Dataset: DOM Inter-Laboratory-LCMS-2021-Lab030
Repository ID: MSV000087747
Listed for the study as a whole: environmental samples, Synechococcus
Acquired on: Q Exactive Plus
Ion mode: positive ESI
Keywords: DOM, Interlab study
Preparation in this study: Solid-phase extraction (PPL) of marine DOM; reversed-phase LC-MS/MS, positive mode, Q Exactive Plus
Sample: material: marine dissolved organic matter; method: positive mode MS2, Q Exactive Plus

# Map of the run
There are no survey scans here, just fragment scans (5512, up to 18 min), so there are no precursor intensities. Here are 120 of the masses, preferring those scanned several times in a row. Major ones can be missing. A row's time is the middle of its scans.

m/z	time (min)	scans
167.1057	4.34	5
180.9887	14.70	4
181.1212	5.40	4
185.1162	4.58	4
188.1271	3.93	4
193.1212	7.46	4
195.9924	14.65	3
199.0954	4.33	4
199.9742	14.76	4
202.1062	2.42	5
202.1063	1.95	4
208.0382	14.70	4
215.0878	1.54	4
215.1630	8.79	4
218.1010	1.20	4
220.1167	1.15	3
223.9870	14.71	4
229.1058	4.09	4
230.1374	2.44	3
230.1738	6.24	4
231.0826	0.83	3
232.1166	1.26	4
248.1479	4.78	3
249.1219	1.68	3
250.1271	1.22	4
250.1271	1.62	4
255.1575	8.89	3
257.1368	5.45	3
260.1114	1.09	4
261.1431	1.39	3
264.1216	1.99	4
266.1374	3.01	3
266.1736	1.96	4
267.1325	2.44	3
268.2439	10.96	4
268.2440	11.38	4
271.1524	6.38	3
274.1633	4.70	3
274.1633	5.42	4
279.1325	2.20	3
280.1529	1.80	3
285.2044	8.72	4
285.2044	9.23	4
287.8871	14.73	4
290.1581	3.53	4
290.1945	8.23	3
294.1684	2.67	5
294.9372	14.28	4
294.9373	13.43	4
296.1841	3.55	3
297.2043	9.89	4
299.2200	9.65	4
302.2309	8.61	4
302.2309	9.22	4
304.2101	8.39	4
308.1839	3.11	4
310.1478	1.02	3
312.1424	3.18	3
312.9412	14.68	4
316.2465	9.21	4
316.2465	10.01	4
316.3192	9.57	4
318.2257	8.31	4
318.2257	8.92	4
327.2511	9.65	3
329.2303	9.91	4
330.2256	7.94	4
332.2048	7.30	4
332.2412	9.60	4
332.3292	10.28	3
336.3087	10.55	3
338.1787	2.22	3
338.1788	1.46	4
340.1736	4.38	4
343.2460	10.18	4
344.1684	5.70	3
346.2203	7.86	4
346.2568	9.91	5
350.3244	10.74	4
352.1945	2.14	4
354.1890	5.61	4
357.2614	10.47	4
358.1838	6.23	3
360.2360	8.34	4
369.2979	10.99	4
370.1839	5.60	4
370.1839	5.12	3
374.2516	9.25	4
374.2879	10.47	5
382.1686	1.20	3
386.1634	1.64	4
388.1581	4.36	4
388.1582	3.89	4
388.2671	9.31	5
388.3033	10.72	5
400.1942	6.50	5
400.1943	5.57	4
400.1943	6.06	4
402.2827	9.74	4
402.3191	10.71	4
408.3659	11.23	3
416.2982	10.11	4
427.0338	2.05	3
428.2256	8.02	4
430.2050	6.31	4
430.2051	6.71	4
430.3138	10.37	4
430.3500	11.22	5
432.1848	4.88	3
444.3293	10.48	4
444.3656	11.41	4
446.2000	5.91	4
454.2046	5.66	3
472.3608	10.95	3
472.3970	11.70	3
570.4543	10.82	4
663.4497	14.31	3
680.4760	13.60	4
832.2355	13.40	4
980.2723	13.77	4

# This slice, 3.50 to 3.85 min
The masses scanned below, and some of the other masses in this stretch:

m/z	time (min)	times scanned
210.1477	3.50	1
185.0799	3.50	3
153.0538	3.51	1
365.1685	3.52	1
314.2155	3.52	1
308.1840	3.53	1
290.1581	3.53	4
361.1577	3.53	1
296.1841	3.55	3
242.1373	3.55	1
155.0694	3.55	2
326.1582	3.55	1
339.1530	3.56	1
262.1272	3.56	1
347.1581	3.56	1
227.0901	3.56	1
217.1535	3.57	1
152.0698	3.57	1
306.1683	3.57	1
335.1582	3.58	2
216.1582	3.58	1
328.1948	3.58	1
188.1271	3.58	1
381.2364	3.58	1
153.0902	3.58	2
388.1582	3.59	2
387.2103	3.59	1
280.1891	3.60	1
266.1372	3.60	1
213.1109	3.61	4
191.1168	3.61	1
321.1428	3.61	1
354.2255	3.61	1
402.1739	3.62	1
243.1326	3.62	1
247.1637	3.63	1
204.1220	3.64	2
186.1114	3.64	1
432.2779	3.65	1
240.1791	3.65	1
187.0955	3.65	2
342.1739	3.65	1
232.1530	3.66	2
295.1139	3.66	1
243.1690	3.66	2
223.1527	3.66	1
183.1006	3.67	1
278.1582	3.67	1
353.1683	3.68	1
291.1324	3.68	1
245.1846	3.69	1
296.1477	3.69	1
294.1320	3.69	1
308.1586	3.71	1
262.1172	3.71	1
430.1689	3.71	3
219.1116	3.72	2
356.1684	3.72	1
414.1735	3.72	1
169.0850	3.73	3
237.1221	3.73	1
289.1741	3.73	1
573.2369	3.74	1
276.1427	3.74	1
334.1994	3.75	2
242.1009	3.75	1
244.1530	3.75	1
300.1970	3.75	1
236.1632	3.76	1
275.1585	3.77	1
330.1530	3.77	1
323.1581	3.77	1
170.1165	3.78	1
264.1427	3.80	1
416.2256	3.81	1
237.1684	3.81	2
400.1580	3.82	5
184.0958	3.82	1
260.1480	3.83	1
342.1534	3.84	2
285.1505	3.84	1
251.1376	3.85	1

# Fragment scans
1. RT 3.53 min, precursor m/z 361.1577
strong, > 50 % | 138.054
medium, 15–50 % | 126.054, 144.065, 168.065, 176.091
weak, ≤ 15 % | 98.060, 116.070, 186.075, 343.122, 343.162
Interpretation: Ion formula probably C15H25N2O8+. Estimated probability 0.62.
Ranked candidates:
  COC(=O)C(C)NC(=O)C(C)OC1C(O)C2COC(O2)C1NC(C)=O as [M+H]+ (in silico) (0.09)
  COC(=O)C(C)NC(=O)C(C)OC1C(O)C(CO)OC(O)C1NC(C)=O as [M+H-H2O]+ (in silico) (0.04)
  none of these (0.87)
Peak assignments:
  98.060 C5H8NO+
  116.070 C5H10NO2+
  126.054 C6H8NO2+
  138.054 C7H8NO2+
  144.065 C6H10NO3+
  168.065 C8H10NO3+
  176.091 C7H14NO4+
  186.075 C8H12NO4+

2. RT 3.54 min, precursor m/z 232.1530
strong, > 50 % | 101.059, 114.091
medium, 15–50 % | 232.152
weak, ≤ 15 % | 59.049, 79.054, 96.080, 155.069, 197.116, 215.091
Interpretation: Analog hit: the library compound | CC(C)=CC(=O)NCCCCCC(=O)O | [M+H]+ | delta +18.0106 | +H2O. That gives C11H22NO4+. The link is tentative.
Peak assignments:
  59.049 C3H7O+
  79.054 C6H7+
  96.080 C6H10N+
  101.059 C5H9O2+
  114.091 C6H12NO+
  232.152 C11H22NO4+ precursor

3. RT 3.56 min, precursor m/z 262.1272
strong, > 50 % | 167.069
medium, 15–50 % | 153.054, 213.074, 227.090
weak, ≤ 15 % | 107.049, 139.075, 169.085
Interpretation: C11H20NO6+; most likely C11H16O6 as [M+NH4]+. No structure assigned. Estimated probability 0.99.
Peak assignments:
  107.049 C7H7O+
  139.075 C8H11O2+
  153.054 C8H9O3+
  167.069 C9H11O3+
  169.085 C9H13O3+ loss of C2H7NO3
  213.074 C10H13O5+
  227.090 C11H15O5+ loss of H2O + NH3

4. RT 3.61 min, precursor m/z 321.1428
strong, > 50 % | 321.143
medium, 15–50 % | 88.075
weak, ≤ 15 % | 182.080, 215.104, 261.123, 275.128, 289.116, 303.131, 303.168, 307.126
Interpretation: Ion formula C16H21N2O5+; adduct and structure open. Estimated probability 0.97.
Peak assignments:
  88.075 C4H10NO+
  182.080 C9H12NO3+
  289.116 C15H17N2O4+ loss of CH4O
  307.126 C15H19N2O5+ loss of CH2
  321.143 C16H21N2O5+ precursor

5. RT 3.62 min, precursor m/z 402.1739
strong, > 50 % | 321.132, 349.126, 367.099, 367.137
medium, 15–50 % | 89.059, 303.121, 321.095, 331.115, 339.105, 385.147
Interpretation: C18H28NO9+; most likely C18H24O9 as [M+NH4]+. No structure assigned. Estimated probability 0.95.
Peak assignments:
  89.059 C4H9O2+
  303.121 C17H19O5+
  321.095 C16H17O7+
  321.132 C17H21O6+
  331.115 C18H19O6+
  339.105 C16H19O8+
  349.126 C18H21O7+ loss of 2 H2O + NH3
  367.137 C18H23O8+ loss of H2O + NH3
  385.147 C18H25O9+ loss of NH3

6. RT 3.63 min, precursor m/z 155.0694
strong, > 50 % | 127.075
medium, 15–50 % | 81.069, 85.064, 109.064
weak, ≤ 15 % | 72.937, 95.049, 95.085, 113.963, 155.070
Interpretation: Ion formula C8H11O3+; adduct and structure open. Estimated probability 1.00.
Peak assignments:
  81.069 C6H9+ loss of C2H2O3
  85.064 C5H9O+ loss of C3H2O2
  95.049 C6H7O+ loss of C2H4O2
  109.064 C7H9O+ loss of CH2O2
  127.075 C7H11O2+ loss of CO
  155.070 C8H11O3+ precursor

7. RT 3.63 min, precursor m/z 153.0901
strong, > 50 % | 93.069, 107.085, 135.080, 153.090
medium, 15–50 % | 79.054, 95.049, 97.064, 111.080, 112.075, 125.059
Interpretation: Ion formula C9H13O2+; adduct and structure open. Estimated probability 1.00.
Peak assignments:
  79.054 C6H7+ loss of C3H6O2
  93.069 C7H9+ loss of C2H4O2
  95.049 C6H7O+ loss of C3H6O
  97.064 C6H9O+ loss of C3H4O
  107.085 C8H11+ loss of CH2O2
  111.080 C7H11O+ loss of C2H2O
  125.059 C7H9O2+ loss of C2H4
  135.080 C9H11O+ loss of H2O
  153.090 C9H13O2+ precursor

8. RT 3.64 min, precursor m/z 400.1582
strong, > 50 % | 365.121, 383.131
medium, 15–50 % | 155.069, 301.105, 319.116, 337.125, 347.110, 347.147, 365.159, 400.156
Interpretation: Ion formula C18H26NO9+; adduct and structure open. Estimated probability 1.00.
Peak assignments:
  155.069 C8H11O3+
  301.105 C17H17O5+
  319.116 C17H19O6+
  337.125 C17H21O7+ loss of CH5NO2
  347.110 C18H19O7+ loss of 2 H2O + NH3
  365.121 C18H21O8+ loss of H2O + NH3
  383.131 C18H23O9+ loss of NH3
  400.156 C18H26NO9+ precursor

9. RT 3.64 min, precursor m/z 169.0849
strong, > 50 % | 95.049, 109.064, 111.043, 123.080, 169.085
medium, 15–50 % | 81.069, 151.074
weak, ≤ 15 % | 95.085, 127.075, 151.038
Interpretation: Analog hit: 3-hydroxy-4,6-nonadienoic acid | CCC=CC=CC(O)CC(=O)O | [M+H-H2O]+ | delta +15.9949 | +O. That gives C9H13O3+. The link is tentative.
Peak assignments:
  81.069 C6H9+ loss of C3H4O3
  95.049 C6H7O+ loss of C3H6O2
  109.064 C7H9O+ loss of C2H4O2
  111.043 C6H7O2+ loss of C3H6O
  123.080 C8H11O+ loss of CH2O2
  127.075 C7H11O2+ loss of C2H2O
  151.074 C9H11O2+ loss of H2O
  169.085 C9H13O3+ precursor

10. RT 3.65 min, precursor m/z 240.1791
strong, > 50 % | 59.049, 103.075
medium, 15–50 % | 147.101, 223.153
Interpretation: Best structure, with high confidence: Tetraglyme, COCCOCCOCCOCCOC (C10H22O5, [M+NH4]+). Estimated probability 0.99.
Ranked candidates for C10H22O5 [M+NH4]+:
  Tetraglyme, COCCOCCOCCOCCOC (0.99)
  none of these (0.01)
Peak assignments:
  59.049 C3H7O+
  103.075 C5H11O2+
  147.101 C7H15O3+
  223.153 C10H23O5+ loss of NH3

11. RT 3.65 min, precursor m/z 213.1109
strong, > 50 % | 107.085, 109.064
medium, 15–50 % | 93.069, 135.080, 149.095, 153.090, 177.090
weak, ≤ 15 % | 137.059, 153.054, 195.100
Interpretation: Ion formula C11H17O4+; adduct and structure open. Estimated probability 1.00.
Peak assignments:
  93.069 C7H9+
  107.085 C8H11+
  109.064 C7H9O+
  135.080 C9H11O+ loss of C2H6O3
  137.059 C8H9O2+ loss of C3H8O2
  149.095 C10H13O+ loss of CH2O2 + H2O
  153.054 C8H9O3+ loss of C3H8O
  153.090 C9H13O2+ loss of C2H4O2
  177.090 C11H13O2+ loss of 2 H2O
  195.100 C11H15O3+ loss of H2O

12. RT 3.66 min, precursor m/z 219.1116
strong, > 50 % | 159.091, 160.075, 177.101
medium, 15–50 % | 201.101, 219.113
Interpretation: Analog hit: C5:0 Serotonin | CCCCC(=O)NCCc1c[nH]c2ccc(O)cc12 | [M+H]+ | delta -42.0470 | -C3H6. That gives C12H14N2O2 ([M+H]+). The formula is firmer than the structure.
Peak assignments:
  159.091 C10H11N2+ loss of C2H4O2
  160.075 C10H10NO+ loss of C2H5NO
  177.101 C10H13N2O+ loss of C2H2O
  201.101 C12H13N2O+ loss of H2O
  219.113 C12H15N2O2+ precursor

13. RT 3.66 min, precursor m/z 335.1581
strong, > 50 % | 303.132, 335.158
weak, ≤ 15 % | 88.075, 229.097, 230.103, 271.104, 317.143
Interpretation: Ion formula C17H23N2O5+; adduct and structure open. Estimated probability 0.90.
Peak assignments:
  88.075 C4H10NO+
  303.132 C16H19N2O4+ loss of CH4O
  335.158 C17H23N2O5+ precursor

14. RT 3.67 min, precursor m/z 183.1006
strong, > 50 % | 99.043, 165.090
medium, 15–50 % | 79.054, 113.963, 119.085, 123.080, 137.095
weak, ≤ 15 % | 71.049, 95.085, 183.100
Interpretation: Ion formula C10H15O3+; adduct and structure open. Estimated probability 1.00.
Peak assignments:
  71.049 C4H7O+
  79.054 C6H7+
  95.085 C7H11+ loss of C3H4O3
  99.043 C5H7O2+ loss of C5H8O
  119.085 C9H11+ loss of CH2O2 + H2O
  123.080 C8H11O+ loss of C2H4O2
  137.095 C9H13O+ loss of CH2O2
  165.090 C10H13O2+ loss of H2O
  183.100 C10H15O3+ precursor

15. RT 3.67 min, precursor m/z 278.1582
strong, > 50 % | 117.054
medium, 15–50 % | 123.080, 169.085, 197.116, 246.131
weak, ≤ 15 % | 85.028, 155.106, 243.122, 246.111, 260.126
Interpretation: C12H24NO6+; most likely C12H20O6 as [M+NH4]+. No structure assigned. Estimated probability 0.95.
Peak assignments:
  85.028 C4H5O2+
  117.054 C5H9O3+
  123.080 C8H11O+
  155.106 C9H15O2+
  169.085 C9H13O3+
  197.116 C11H17O3+
  243.122 C12H19O5+ loss of H2O + NH3

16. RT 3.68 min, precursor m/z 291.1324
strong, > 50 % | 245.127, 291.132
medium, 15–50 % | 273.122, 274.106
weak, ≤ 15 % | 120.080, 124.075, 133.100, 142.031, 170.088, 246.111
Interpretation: Ion formula C15H19N2O4+; adduct and structure open. Estimated probability 0.99.
Peak assignments:
  120.080 C8H10N+
  124.075 C7H10NO+
  133.100 C10H13+
  245.127 C14H17N2O2+ loss of CH2O2
  246.111 C14H16NO3+ loss of CH3NO
  273.122 C15H17N2O3+ loss of H2O
  274.106 C15H16NO4+ loss of NH3
  291.132 C15H19N2O4+ precursor

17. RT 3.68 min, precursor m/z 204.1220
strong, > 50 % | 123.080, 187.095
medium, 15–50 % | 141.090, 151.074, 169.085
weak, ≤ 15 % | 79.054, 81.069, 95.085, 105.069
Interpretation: Ion formula C9H18NO4+; adduct and structure open. Estimated probability 1.00.
Peak assignments:
  79.054 C6H7+
  81.069 C6H9+
  95.085 C7H11+
  105.069 C8H9+
  123.080 C8H11O+
  141.090 C8H13O2+ loss of CH5NO2
  151.074 C9H11O2+ loss of 2 H2O + NH3
  169.085 C9H13O3+ loss of H2O + NH3
  187.095 C9H15O4+ loss of NH3

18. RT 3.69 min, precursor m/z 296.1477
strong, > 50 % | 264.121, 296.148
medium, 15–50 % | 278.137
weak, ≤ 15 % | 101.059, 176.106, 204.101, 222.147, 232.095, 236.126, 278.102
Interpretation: C15H22NO5+; most likely C15H21NO5 as [M+H]+. No structure assigned. Estimated probability 0.90.
Peak assignments:
  101.059 C5H9O2+
  176.106 C11H14NO+
  204.101 C12H14NO2+ loss of C3H8O3
  222.147 C13H20NO2+ loss of C2H2O3
  232.095 C13H14NO3+
  236.126 C13H18NO3+ loss of C2H4O2
  264.121 C14H18NO4+ loss of CH4O
  278.137 C15H20NO4+ loss of H2O
  296.148 C15H22NO5+ precursor

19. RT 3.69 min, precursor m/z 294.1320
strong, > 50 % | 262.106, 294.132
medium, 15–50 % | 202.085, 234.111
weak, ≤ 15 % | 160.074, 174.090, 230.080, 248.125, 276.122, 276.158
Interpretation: C15H20NO5+; most likely C15H19NO5 as [M+H]+. No structure assigned. Estimated probability 0.89.
Peak assignments:
  160.074 C10H10NO+
  174.090 C11H12NO+
  202.085 C12H12NO2+ loss of C3H8O3
  230.080 C13H12NO3+
  234.111 C13H16NO3+ loss of C2H4O2
  262.106 C14H16NO4+ loss of CH4O
  276.122 C15H18NO4+ loss of H2O
  294.132 C15H20NO5+ precursor

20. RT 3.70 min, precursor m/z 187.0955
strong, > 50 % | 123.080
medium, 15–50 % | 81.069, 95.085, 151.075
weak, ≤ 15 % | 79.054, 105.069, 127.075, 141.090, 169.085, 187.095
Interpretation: Ion formula C9H15O4+; adduct and structure open. Estimated probability 1.00.
Peak assignments:
  79.054 C6H7+
  81.069 C6H9+
  95.085 C7H11+ loss of C2H4O4
  105.069 C8H9+
  123.080 C8H11O+ loss of CH2O2 + H2O
  127.075 C7H11O2+ loss of C2H4O2
  141.090 C8H13O2+ loss of CH2O2
  151.075 C9H11O2+ loss of 2 H2O
  169.085 C9H13O3+ loss of H2O
  187.095 C9H15O4+ precursor

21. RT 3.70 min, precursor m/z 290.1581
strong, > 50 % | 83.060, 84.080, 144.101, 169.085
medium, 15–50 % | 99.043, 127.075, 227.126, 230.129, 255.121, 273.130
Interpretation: Ion formula C13H24NO6+; adduct and structure open. Estimated probability 0.98.
Peak assignments:
  99.043 C5H7O2+
  127.075 C7H11O2+
  169.085 C9H13O3+
  227.126 C12H19O4+ loss of CH5NO2
  255.121 C13H19O5+ loss of H2O + NH3

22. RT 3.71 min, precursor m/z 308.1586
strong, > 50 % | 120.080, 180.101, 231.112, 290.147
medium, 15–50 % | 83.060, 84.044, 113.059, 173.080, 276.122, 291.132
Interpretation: C15H22N3O4+; most likely C15H21N3O4 as [M+H]+. No structure assigned. Estimated probability 0.96. Class: Carboxylic acids and derivatives.
Ranked candidates for C15H21N3O4 [M+H]+:
  COC(=O)C(Cc1ccccc1)NC(=O)C(N)CCC(N)=O (in silico) (0.16)
  none of these (0.84)
Peak assignments:
  83.060 C4H7N2+
  84.044 C4H6NO+
  113.059 C6H9O2+
  120.080 C8H10N+
  173.080 C8H13O4+
  180.101 C10H14NO2+
  231.112 C13H15N2O2+ loss of C2H7NO2
  291.132 C15H19N2O4+ loss of NH3

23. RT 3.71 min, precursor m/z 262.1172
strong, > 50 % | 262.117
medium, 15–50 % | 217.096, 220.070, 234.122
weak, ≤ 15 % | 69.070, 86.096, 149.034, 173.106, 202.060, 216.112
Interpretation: [M+H]+ of Imazapyr (C13H15N3O3); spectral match. CC(C)C1(C)N=C(c2ncccc2C(=O)O)NC1=O.
Peak assignments:
  69.070 C5H9+
  86.096 C5H12N+
  149.034 C7H5N2O2+
  173.106 C11H13N2+ loss of C2H3NO3
  202.060 C10H8N3O2+ loss of C3H8O
  216.112 C12H14N3O+ loss of CH2O2
  217.096 C12H13N2O2+ loss of CH3NO
  220.070 C10H10N3O3+ loss of C3H6
  234.122 C12H16N3O2+ loss of CO
  262.117 C13H16N3O3+ precursor

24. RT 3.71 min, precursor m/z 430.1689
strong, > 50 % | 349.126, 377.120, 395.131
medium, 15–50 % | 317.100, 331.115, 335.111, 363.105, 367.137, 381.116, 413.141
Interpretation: C19H28NO10+; most likely C19H24O10 as [M+NH4]+. No structure assigned. Estimated probability 0.95.
Peak assignments:
  317.100 C17H17O6+
  331.115 C18H19O6+
  335.111 C17H19O7+
  349.126 C18H21O7+
  363.105 C18H19O8+
  367.137 C18H23O8+ loss of CH5NO2
  377.120 C19H21O8+ loss of 2 H2O + NH3
  381.116 C18H21O9+
  395.131 C19H23O9+ loss of H2O + NH3
  413.141 C19H25O10+ loss of NH3

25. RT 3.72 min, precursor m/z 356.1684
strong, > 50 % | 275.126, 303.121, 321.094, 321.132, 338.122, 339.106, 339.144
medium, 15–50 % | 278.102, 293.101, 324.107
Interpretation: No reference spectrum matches. Formula: undetermined. Neutral losses: H2O + NH3 to 321.132.

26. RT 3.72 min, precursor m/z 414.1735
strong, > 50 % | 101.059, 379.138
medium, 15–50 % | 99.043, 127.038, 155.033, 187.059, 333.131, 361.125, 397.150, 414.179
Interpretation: C19H28NO9+; most likely C19H24O9 as [M+NH4]+. No structure assigned. Estimated probability 0.96.
Peak assignments:
  99.043 C5H7O2+
  101.059 C5H9O2+
  127.038 C6H7O3+
  155.033 C7H7O4+
  187.059 C8H11O5+
  333.131 C18H21O6+
  361.125 C19H21O7+ loss of 2 H2O + NH3

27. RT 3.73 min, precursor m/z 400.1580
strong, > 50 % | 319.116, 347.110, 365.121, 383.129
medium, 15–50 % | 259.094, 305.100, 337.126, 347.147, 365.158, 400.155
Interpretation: C18H26NO9+; most likely C18H22O9 as [M+NH4]+. No structure assigned. Estimated probability 0.96.
Peak assignments:
  259.094 C15H15O4+
  305.100 C16H17O6+
  319.116 C17H19O6+
  337.126 C17H21O7+ loss of CH5NO2
  347.110 C18H19O7+ loss of 2 H2O + NH3
  365.121 C18H21O8+ loss of H2O + NH3
  400.155 C18H26NO9+ precursor

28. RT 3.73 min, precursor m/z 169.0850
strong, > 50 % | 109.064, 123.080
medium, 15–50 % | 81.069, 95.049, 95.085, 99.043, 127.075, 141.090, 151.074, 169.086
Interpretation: Ion formula C9H13O3+; adduct and structure open. Estimated probability 1.00.
Peak assignments:
  81.069 C6H9+ loss of C3H4O3
  95.049 C6H7O+ loss of C3H6O2
  95.085 C7H11+ loss of C2H2O3
  99.043 C5H7O2+ loss of C4H6O
  109.064 C7H9O+ loss of C2H4O2
  123.080 C8H11O+ loss of CH2O2
  127.075 C7H11O2+ loss of C2H2O
  141.090 C8H13O2+ loss of CO
  151.074 C9H11O2+ loss of H2O
  169.086 C9H13O3+ precursor

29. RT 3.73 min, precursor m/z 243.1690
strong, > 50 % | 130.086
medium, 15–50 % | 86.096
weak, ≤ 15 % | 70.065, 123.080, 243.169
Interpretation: C12H23N2O3+; most likely C12H22N2O3 as [M+H]+. No structure assigned. Estimated probability 0.98. Class: Carboxylic acids and derivatives.
Peak assignments:
  70.065 C4H8N+
  86.096 C5H12N+
  123.080 C8H11O+
  130.086 C6H12NO2+
  243.169 C12H23N2O3+ precursor

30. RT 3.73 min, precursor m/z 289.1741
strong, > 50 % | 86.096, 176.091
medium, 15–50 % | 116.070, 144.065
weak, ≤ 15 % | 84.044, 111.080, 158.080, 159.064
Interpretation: C13H25N2O5+; most likely C13H24N2O5 as [M+H]+. No structure assigned. Estimated probability 0.98. Class: Carboxylic acids and derivatives.
Peak assignments:
  84.044 C4H6NO+
  86.096 C5H12N+
  111.080 C7H11O+
  116.070 C5H10NO2+
  144.065 C6H10NO3+
  158.080 C7H12NO3+
  159.064 C7H11O4+
  176.091 C7H14NO4+

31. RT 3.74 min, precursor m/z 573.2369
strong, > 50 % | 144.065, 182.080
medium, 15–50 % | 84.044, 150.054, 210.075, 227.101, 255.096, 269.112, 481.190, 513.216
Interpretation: Ion formula C24H37N4O12+; adduct and structure open. Estimated probability 0.91. Class: Carboxylic acids and derivatives.
Peak assignments:
  84.044 C4H6NO+
  144.065 C6H10NO3+
  150.054 C8H8NO2+
  182.080 C9H12NO3+
  210.075 C10H12NO4+
  227.101 C10H15N2O4+
  255.096 C11H15N2O5+
  269.112 C12H17N2O5+
  481.190 C21H29N4O9+ loss of C3H8O3
  513.216 C22H33N4O10+ loss of C2H4O2

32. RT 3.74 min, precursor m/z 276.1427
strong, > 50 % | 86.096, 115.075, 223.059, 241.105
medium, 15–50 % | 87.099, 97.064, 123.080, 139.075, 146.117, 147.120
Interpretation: Ion formula C12H22NO6+; adduct and structure open. Estimated probability 0.96.
Peak assignments:
  86.096 C5H12N+
  97.064 C6H9O+
  115.075 C6H11O2+
  123.080 C8H11O+
  139.075 C8H11O2+
  146.117 C7H16NO2+
  241.105 C12H17O5+ loss of H2O + NH3

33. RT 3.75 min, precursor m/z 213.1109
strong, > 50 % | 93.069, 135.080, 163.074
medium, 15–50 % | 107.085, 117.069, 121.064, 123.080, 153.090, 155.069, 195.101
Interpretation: Ion formula C11H17O4+; adduct and structure open. Estimated probability 1.00.
Peak assignments:
  93.069 C7H9+
  107.085 C8H11+
  117.069 C9H9+
  121.064 C8H9O+ loss of C3H8O3
  123.080 C8H11O+ loss of C3H6O3
  135.080 C9H11O+ loss of C2H6O3
  153.090 C9H13O2+ loss of C2H4O2
  155.069 C8H11O3+ loss of C3H6O
  163.074 C10H11O2+
  195.101 C11H15O3+ loss of H2O

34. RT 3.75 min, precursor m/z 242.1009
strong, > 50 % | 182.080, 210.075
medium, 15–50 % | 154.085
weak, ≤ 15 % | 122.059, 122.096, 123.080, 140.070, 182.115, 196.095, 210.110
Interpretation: C11H16NO5+; most likely C11H15NO5 as [M+H]+. No structure assigned. Estimated probability 0.90.
Peak assignments:
  122.059 C7H8NO+
  122.096 C8H12N+
  123.080 C8H11O+
  140.070 C7H10NO2+
  154.085 C8H12NO2+ loss of C3H4O3
  182.080 C9H12NO3+ loss of C2H4O2
  196.095 C10H14NO3+ loss of CH2O2
  210.075 C10H12NO4+ loss of CH4O

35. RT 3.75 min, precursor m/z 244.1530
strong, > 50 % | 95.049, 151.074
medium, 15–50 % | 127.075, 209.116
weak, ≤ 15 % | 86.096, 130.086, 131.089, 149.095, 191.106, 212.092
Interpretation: C12H22NO4+; most likely C12H18O4 as [M+NH4]+. No structure assigned. Estimated probability 0.96.
Peak assignments:
  95.049 C6H7O+
  127.075 C7H11O2+
  149.095 C10H13O+
  151.074 C9H11O2+
  191.106 C12H15O2+ loss of 2 H2O + NH3
  209.116 C12H17O3+ loss of H2O + NH3

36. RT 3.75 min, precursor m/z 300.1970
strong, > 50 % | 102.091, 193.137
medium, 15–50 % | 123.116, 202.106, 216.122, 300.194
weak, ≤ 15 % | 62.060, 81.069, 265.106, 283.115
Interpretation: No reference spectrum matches. Formula: undetermined. Low-mass fragments fit 123.116 C9H15+, 102.091 C5H12NO+, 81.069 C6H9+, 62.060 C2H8NO+.

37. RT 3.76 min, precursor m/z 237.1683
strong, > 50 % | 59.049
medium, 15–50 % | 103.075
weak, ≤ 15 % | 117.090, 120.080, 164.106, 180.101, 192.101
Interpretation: C11H25O5+; most likely C11H24O5 as [M+H]+. No structure assigned. Estimated probability 1.00. Class: Organooxygen compounds.
Peak assignments:
  59.049 C3H7O+
  103.075 C5H11O2+
  117.090 C6H13O2+

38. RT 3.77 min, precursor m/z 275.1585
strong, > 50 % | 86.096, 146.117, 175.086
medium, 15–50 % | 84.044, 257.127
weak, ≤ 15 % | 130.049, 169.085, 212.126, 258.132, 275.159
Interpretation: C12H23N2O5+; most likely C12H22N2O5 as [M+H]+. No structure assigned. Estimated probability 0.95. Class: Carboxylic acids and derivatives.
Peak assignments:
  84.044 C4H6NO+
  86.096 C5H12N+
  130.049 C5H8NO3+
  146.117 C7H16NO2+
  169.085 C9H13O3+
  175.086 C10H11N2O+
  212.126 C11H18NO3+ loss of CH5NO2
  275.159 C12H23N2O5+ precursor

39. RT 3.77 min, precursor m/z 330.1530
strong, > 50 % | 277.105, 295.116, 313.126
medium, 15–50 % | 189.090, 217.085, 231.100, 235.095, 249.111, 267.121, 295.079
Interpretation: C15H24NO7+; most likely C15H20O7 as [M+NH4]+. No structure assigned. Estimated probability 0.94.
Peak assignments:
  189.090 C12H13O2+
  217.085 C13H13O3+
  231.100 C14H15O3+
  235.095 C13H15O4+
  249.111 C14H17O4+
  267.121 C14H19O5+ loss of CH5NO2
  277.105 C15H17O5+ loss of 2 H2O + NH3
  295.116 C15H19O6+ loss of H2O + NH3
  313.126 C15H21O7+ loss of NH3

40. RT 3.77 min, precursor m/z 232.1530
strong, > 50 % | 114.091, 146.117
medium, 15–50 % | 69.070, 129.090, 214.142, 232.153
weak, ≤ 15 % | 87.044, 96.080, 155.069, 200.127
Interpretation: Ion formula C11H22NO4+; adduct and structure open. Estimated probability 1.00. Class: Fatty Acyls.
Peak assignments:
  69.070 C5H9+
  87.044 C4H7O2+
  96.080 C6H10N+
  114.091 C6H12NO+
  129.090 C7H13O2+
  146.117 C7H16NO2+ loss of C4H6O2
  155.069 C8H11O3+
  200.127 C10H18NO3+ loss of CH4O
  214.142 C11H20NO3+ loss of H2O
  232.153 C11H22NO4+ precursor

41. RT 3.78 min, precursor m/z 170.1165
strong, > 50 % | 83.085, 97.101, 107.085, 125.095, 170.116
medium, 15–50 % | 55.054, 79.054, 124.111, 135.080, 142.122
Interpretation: Ion formula C9H16NO2+; adduct and structure open. Estimated probability 1.00.
Peak assignments:
  55.054 C4H7+
  79.054 C6H7+ loss of C3H9NO2
  83.085 C6H11+ loss of C3H5NO2
  97.101 C7H13+ loss of C2H3NO2
  107.085 C8H11+ loss of CH5NO2
  124.111 C8H14N+ loss of CH2O2
  125.095 C8H13O+ loss of CH3NO
  135.080 C9H11O+ loss of H2O + NH3
  142.122 C8H16NO+ loss of CO
  170.116 C9H16NO2+ precursor

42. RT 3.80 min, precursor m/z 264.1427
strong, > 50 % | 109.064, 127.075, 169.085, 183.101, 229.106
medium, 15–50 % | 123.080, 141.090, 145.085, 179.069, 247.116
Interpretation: Ion formula C11H22NO6+; adduct and structure open. Estimated probability 0.99.
Peak assignments:
  109.064 C7H9O+
  123.080 C8H11O+
  127.075 C7H11O2+
  141.090 C8H13O2+
  145.085 C7H13O3+
  169.085 C9H13O3+
  179.069 C10H11O3+
  183.101 C10H15O3+
  229.106 C11H17O5+ loss of H2O + NH3
  247.116 C11H19O6+ loss of NH3

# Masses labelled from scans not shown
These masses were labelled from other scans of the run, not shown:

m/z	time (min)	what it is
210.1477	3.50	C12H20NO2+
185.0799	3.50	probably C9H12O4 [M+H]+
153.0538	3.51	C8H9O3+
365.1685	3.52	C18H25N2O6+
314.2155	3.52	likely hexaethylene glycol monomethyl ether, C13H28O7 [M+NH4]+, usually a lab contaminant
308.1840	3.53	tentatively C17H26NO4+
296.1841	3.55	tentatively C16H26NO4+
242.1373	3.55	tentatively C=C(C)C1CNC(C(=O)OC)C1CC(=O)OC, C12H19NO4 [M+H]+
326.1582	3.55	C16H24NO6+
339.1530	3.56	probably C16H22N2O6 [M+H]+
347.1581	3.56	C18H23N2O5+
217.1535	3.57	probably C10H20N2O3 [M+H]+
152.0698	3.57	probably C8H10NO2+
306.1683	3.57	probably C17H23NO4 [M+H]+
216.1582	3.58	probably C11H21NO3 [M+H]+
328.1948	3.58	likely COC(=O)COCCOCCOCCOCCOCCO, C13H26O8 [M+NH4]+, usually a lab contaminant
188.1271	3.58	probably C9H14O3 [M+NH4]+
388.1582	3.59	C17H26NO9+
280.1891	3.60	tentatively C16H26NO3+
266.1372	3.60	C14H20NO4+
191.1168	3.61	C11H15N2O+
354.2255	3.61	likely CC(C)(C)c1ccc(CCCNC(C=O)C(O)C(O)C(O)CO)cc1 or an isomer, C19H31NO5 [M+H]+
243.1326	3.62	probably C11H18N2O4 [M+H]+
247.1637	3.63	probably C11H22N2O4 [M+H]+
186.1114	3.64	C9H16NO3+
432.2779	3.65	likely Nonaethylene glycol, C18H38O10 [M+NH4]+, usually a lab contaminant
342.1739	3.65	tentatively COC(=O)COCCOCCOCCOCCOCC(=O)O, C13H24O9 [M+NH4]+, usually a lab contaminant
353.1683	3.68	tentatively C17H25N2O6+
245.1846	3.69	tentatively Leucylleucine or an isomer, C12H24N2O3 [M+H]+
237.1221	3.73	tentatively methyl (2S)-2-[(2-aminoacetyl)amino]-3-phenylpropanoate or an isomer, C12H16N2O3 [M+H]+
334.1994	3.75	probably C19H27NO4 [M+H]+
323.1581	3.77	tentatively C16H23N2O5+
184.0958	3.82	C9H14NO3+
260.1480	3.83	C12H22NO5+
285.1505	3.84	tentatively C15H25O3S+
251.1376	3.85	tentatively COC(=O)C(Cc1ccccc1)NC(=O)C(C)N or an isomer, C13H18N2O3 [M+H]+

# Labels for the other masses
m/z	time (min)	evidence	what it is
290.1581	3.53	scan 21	C13H24NO6+
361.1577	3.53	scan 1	tentatively C15H25N2O8+
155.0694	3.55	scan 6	C8H11O3+
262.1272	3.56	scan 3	probably C11H16O6 [M+NH4]+
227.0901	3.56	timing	probably [M+H-H2O]+ of the molecule that gives 262.1272 (C11H16O6)
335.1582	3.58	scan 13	C17H23N2O5+
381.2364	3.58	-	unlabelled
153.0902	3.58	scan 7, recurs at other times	C9H13O2+ (perhaps background, or a peak's tail)
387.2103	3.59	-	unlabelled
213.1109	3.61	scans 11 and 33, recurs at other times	C11H17O4+ (perhaps background, or a peak's tail)
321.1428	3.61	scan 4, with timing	probably [M+H-H2O]+ of the molecule that gives 339.1530 (C16H22N2O6)
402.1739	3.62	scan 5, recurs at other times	probably C18H24O9 [M+NH4]+ (perhaps background, or a peak's tail)
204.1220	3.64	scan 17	C9H18NO4+
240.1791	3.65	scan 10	Tetraglyme, C10H22O5 [M+NH4]+, usually a lab contaminant
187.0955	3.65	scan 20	C9H15O4+
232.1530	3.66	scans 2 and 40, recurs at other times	C11H22NO4+ (perhaps background, or a peak's tail)
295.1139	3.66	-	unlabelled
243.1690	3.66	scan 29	probably C12H22N2O3 [M+H]+
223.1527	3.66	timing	probably [M+H]+ of the molecule that gives 240.1791 (Tetraglyme), usually a lab contaminant
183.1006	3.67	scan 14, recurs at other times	C10H15O3+ (perhaps background, or a peak's tail)
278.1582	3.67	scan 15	probably C12H20O6 [M+NH4]+
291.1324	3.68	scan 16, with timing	probably [M+H-NH3]+ of the molecule that gives 308.1586 (C15H21N3O4)
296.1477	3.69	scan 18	probably C15H21NO5 [M+H]+
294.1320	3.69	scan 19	probably C15H19NO5 [M+H]+
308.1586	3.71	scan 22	probably C15H21N3O4 [M+H]+
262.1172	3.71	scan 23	putatively Imazapyr, C13H15N3O3 [M+H]+
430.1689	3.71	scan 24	probably C19H24O10 [M+NH4]+
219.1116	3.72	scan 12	probably C12H14N2O2 [M+H]+
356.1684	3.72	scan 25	unlabelled
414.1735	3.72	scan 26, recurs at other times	probably C19H24O9 [M+NH4]+ (perhaps background, or a peak's tail)
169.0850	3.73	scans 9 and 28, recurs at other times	C9H13O3+ (perhaps background, or a peak's tail)
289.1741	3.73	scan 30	probably C13H24N2O5 [M+H]+
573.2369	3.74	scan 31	C24H37N4O12+
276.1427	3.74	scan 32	C12H22NO6+
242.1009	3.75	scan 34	probably C11H15NO5 [M+H]+
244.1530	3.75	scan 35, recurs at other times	probably C12H18O4 [M+NH4]+ (perhaps background, or a peak's tail)
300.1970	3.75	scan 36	unlabelled
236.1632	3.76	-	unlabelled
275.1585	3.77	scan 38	probably C12H22N2O5 [M+H]+
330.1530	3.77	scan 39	probably C15H20O7 [M+NH4]+
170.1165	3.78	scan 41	C9H16NO2+
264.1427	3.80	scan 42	C11H22NO6+
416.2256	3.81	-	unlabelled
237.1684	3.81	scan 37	probably C11H24O5 [M+H]+
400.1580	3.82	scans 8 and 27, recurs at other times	probably C18H22O9 [M+NH4]+ (perhaps background, or a peak's tail)
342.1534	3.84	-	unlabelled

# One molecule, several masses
- At 3.56 min, 2 masses probably come from one molecule, C16H22N2O6: 339.1530 [M+H]+ and 321.1428 [M+H-H2O]+.
- At 3.56 min, 2 masses probably come from one molecule, C11H16O6: 262.1272 [M+NH4]+ and 227.0901 [M+H-H2O]+.
- At 3.65 min, 2 masses probably come from one molecule, Tetraglyme (C10H22O5), usually a lab contaminant: 240.1791 [M+NH4]+ and 223.1527 [M+H]+.
- At 3.71 min, 2 masses probably come from one molecule, C15H21N3O4: 308.1586 [M+H]+ and 291.1324 [M+H-NH3]+.